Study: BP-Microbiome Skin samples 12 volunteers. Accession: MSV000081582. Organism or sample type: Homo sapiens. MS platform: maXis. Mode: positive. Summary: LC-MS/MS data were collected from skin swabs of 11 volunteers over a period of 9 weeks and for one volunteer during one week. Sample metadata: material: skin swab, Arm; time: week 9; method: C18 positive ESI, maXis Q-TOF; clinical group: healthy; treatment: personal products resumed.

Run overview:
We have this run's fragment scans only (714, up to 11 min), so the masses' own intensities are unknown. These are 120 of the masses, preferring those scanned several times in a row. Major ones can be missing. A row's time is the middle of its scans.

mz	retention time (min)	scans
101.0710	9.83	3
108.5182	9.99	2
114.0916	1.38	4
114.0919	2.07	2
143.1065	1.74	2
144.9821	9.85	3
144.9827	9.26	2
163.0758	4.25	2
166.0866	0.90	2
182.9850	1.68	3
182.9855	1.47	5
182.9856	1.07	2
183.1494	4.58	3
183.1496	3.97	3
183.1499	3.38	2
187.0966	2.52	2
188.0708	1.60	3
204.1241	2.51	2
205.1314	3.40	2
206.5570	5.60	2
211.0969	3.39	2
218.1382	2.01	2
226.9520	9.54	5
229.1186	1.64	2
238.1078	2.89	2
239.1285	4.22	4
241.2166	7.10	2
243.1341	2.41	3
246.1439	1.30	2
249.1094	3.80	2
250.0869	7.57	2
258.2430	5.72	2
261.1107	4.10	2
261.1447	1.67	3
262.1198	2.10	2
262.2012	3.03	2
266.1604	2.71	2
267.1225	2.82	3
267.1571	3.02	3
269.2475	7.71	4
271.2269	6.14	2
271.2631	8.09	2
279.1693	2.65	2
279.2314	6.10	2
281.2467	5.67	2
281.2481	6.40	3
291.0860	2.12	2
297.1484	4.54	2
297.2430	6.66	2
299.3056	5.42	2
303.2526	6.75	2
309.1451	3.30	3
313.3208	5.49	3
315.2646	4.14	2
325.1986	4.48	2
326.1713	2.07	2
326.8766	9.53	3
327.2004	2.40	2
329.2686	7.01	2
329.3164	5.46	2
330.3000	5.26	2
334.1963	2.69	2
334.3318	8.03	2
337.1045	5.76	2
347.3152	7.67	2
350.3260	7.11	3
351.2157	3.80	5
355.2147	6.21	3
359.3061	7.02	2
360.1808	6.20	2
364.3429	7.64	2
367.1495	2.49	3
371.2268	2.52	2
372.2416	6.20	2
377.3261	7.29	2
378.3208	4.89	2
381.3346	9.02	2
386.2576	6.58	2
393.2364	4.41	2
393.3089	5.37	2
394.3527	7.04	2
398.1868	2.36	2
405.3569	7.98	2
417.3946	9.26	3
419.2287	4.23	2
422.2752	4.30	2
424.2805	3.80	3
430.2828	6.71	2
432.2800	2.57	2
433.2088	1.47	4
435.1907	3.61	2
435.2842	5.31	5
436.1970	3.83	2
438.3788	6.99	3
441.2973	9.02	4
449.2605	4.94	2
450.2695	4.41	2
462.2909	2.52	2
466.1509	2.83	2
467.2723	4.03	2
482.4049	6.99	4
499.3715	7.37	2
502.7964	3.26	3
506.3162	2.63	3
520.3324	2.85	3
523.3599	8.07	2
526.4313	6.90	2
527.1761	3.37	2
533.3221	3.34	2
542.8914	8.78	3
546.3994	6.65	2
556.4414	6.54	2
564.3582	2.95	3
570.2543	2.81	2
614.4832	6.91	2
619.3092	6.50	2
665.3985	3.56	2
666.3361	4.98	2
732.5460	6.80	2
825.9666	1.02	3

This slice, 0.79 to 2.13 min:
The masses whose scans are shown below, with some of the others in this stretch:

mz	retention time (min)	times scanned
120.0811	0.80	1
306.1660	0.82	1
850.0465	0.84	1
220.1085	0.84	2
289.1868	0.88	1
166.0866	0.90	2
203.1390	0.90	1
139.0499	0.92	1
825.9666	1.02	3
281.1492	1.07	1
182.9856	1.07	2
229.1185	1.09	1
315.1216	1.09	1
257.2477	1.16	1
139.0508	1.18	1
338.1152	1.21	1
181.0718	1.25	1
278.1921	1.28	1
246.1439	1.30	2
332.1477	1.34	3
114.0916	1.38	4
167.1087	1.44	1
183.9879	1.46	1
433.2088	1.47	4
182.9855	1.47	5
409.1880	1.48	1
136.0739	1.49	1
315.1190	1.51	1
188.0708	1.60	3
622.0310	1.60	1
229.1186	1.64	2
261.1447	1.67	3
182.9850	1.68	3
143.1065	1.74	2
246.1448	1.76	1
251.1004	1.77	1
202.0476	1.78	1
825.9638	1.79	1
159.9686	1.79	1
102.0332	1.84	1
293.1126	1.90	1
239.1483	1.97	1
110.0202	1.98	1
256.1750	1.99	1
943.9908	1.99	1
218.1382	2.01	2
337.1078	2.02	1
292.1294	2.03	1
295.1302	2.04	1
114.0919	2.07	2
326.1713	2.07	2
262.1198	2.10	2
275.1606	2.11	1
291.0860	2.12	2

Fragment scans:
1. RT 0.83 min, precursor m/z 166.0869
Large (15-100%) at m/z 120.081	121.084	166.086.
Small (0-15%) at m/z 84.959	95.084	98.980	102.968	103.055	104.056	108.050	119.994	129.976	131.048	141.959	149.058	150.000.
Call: Likely formula C9H11NO2 ([M+H]+, ion C9H12NO2+).
Assigned peaks:
- 166.086 = C9H12NO2+ (precursor)
- 131.048 = C9H7O+ loss of H2O + NH3
- 120.081 = C8H10N+ loss of CH2O2
- 103.055 = C8H7+ loss of CH5NO2
Candidates for C9H11NO2 [M+H]+, with the chance of each:
- 11% Phenylalanine, NC(Cc1ccccc1)C(=O)O
- 89% not listed

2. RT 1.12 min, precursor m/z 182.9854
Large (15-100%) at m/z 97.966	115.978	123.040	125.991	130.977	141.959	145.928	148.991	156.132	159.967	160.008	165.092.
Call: Likely inorganic or metal-containing ion. This scan alone may not settle the call.

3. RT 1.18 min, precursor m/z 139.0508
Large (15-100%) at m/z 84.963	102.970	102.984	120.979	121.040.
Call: Ion formula C6H7N2O2+; adduct and structure open. This scan alone may not settle the call.

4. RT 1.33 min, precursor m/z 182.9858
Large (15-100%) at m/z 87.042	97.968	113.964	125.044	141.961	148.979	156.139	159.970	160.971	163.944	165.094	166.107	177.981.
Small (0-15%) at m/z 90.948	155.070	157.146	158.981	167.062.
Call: Likely inorganic or metal-containing ion. This scan alone may not settle the call.

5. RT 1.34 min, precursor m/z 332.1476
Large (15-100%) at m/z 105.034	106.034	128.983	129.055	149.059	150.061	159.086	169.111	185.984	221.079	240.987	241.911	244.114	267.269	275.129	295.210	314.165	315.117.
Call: Tentative composition C18H22NO5+. This scan alone may not settle the call.

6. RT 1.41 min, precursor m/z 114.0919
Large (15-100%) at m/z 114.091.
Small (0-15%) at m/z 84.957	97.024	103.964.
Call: Tentative composition C6H12NO+. This scan alone may not settle the call.

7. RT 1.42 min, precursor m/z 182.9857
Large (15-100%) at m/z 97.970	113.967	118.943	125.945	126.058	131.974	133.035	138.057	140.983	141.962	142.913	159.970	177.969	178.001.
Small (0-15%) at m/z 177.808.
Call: Likely inorganic or metal-containing ion. This scan alone may not settle the call.

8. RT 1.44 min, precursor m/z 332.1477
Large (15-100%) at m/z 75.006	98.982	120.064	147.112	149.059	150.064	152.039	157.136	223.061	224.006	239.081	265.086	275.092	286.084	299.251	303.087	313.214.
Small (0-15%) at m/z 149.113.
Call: Ion formula C18H22NO5+; adduct and structure open. This scan alone may not settle the call. Some main peaks are unassigned, so the spectrum may be mixed.

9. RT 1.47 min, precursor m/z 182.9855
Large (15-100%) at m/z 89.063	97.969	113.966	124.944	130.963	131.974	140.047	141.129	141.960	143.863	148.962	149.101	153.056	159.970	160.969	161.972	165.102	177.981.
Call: Likely inorganic or metal-containing ion. This scan alone may not settle the call.

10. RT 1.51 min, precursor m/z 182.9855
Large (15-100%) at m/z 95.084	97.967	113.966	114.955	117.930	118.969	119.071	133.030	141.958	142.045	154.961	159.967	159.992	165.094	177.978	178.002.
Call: Likely inorganic or metal-containing ion. This scan alone may not settle the call.

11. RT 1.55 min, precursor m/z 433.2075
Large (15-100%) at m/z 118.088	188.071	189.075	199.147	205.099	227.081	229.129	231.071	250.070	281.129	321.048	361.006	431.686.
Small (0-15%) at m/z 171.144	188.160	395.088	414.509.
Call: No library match. Ranked ion formulas (unconfirmed): C21H29N4O6+, score 0.09.

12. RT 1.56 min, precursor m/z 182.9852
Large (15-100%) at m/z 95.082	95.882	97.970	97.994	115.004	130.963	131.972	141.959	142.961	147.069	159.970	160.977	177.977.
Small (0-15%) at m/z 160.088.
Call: Likely inorganic or metal-containing ion. This scan alone may not settle the call.

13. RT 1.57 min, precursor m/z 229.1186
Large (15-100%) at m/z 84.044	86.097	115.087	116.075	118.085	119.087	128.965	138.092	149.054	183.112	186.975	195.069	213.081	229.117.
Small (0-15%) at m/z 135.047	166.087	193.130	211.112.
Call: [M+H]+ of C10H16N2O4; a weak lead is Pyroglutamylvaline, CC(C)C(NC(=O)C1CCC(=O)N1)C(=O)O or something close to it.
Assigned peaks:
- 229.117 = C10H17N2O4+ (precursor)
- 183.112 = C9H15N2O2+ loss of CH2O2
- 166.087 = C9H12NO2+ loss of CH5NO2
- 149.054 = C4H9N2O4+ loss of C6H8
- 138.092 = C8H12NO+ loss of C2H5NO3
- 118.085 = C5H12NO2+
- 115.087 = C5H11N2O+
- 86.097 = C5H12N+
- 84.044 = C4H6NO+

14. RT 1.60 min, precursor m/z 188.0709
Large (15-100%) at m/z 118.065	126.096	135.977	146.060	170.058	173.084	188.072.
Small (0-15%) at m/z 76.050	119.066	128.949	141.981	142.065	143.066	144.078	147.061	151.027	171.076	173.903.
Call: Ion formula C11H10NO2+; adduct and structure open.

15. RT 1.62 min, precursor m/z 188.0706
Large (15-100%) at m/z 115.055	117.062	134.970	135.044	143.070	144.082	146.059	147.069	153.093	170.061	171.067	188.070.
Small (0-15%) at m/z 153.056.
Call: Ion formula C11H10NO2+; adduct and structure open.
Assigned peaks:
- 188.070 = C11H10NO2+ (precursor)
- 170.061 = C11H8NO+ loss of H2O
- 146.059 = C9H8NO+ loss of C2H2O
- 144.082 = C10H10N+ loss of CO2
- 135.044 = C8H7O2+ loss of C3H3N
- 115.055 = C9H7+ loss of C2H3NO2

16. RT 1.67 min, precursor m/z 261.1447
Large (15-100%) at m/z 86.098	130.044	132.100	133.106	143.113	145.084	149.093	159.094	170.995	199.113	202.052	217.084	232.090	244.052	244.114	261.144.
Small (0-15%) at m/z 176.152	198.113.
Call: Likely formula C11H20N2O5 ([M+H]+, ion C11H21N2O5+).

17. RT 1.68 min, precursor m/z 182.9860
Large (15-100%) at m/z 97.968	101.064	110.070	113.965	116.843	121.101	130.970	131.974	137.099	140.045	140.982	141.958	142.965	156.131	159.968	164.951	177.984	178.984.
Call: Likely inorganic or metal-containing ion. This scan alone may not settle the call.

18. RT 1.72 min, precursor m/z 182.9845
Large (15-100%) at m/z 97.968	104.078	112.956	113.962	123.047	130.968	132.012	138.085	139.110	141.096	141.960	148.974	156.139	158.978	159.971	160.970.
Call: Likely inorganic or metal-containing ion. This scan alone may not settle the call.

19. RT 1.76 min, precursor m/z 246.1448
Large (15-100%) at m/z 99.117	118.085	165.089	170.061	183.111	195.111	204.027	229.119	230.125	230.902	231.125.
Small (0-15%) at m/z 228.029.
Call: Ion formula C10H20N3O4+; adduct and structure open. Another ion of the same compound would help confirm this.
Assigned peaks:
- 229.119 = C10H17N2O4+ loss of NH3
- 118.085 = C5H12NO2+
- 99.117 = C7H15+

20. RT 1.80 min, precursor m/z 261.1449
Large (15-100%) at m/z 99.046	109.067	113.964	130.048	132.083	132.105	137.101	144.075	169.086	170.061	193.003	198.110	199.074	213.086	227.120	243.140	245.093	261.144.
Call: Ion formula C11H21N2O5+; adduct and structure open. This scan alone may not settle the call. Some main peaks are unassigned, so the spectrum may be mixed.

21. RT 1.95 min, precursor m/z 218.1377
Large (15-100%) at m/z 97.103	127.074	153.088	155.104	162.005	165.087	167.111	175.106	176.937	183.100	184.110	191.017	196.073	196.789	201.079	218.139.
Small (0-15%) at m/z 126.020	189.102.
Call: Ion formula C10H20NO4+; adduct and structure open. This scan alone may not settle the call. Some main peaks are unassigned, so the spectrum may be mixed.

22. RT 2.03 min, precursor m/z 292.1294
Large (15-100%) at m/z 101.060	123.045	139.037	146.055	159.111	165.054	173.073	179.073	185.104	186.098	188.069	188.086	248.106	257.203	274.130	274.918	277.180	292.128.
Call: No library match. Ranked ion formulas (unconfirmed): C14H18N3O4+, score 0.30. Small ions: 123.045 C7H7O2+.

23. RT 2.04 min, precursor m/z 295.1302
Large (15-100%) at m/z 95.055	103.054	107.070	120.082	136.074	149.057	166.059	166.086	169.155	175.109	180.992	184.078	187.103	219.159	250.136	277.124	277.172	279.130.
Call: Tentative composition C14H19N2O5+.

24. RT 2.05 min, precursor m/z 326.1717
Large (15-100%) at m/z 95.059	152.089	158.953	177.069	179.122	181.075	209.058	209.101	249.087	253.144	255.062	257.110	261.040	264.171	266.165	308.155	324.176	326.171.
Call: Tentative composition C15H24N3O5+. This scan alone may not settle the call.

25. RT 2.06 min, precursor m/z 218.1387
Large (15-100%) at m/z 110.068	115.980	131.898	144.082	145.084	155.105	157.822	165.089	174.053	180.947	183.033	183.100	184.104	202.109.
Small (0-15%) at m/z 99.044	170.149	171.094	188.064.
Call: Ion formula C10H20NO4+; adduct and structure open. Some main peaks are unassigned, so the spectrum may be mixed.

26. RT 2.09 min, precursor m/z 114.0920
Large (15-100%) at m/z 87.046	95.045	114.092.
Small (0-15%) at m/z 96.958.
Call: Tentative composition C6H12NO+. This scan alone may not settle the call.

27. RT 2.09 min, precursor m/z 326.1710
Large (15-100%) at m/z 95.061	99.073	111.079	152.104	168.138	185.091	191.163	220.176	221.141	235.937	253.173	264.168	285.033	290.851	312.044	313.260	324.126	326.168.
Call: Tentative composition C15H24N3O5+. This scan alone may not settle the call.

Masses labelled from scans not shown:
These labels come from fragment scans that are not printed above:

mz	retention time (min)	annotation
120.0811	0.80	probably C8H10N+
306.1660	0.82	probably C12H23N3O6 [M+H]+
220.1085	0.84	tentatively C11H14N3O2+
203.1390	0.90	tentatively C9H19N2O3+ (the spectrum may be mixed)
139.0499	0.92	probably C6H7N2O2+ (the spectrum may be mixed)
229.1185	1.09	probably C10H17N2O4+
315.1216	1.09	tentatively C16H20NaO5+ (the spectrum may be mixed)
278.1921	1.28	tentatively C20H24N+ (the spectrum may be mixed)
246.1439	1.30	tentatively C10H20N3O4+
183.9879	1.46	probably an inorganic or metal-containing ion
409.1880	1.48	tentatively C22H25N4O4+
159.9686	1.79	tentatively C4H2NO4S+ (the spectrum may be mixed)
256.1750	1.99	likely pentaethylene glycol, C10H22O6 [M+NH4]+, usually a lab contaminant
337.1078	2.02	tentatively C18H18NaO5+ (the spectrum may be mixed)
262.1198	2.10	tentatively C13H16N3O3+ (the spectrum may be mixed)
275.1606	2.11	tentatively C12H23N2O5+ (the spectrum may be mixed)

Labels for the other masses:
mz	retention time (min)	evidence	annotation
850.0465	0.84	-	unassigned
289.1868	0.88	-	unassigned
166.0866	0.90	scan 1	probably C9H11NO2 [M+H]+
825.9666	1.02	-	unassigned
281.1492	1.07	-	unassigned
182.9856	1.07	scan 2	probably an inorganic or metal-containing ion
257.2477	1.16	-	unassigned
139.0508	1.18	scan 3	probably C6H7N2O2+
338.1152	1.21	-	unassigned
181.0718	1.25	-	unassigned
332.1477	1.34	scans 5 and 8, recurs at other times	tentatively C18H22NO5+ (perhaps background, or a peak's tail)
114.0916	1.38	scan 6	tentatively C6H12NO+
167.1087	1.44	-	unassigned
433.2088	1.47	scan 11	unassigned
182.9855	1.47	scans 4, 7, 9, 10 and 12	probably an inorganic or metal-containing ion
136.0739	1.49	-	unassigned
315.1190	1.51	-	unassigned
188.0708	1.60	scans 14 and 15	probably C11H10NO2+
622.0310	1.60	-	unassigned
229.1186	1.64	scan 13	tentatively Pyroglutamylvaline or an isomer, C10H16N2O4 [M+H]+
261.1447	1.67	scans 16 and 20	probably C11H20N2O5 [M+H]+
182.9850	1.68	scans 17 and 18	probably an inorganic or metal-containing ion
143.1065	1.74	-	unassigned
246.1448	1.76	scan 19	probably C10H20N3O4+
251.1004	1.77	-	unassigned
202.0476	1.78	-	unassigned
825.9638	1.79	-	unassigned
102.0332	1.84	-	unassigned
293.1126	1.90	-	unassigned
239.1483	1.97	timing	probably [M+H]+ of the molecule that gives 256.1750 (likely pentaethylene glycol), usually a lab contaminant
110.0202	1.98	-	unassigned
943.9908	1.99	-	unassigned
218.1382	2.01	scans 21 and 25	probably C10H20NO4+ (the spectrum may be mixed)
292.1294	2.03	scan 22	unassigned
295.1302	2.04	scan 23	tentatively C14H19N2O5+
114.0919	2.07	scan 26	tentatively C6H12NO+
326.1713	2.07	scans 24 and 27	tentatively C15H24N3O5+
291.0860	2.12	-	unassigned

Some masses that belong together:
- At 1.99 min, 2 masses probably come from one molecule, likely pentaethylene glycol (C10H22O6), usually a lab contaminant: 256.1750 [M+NH4]+ and 239.1483 [M+H]+.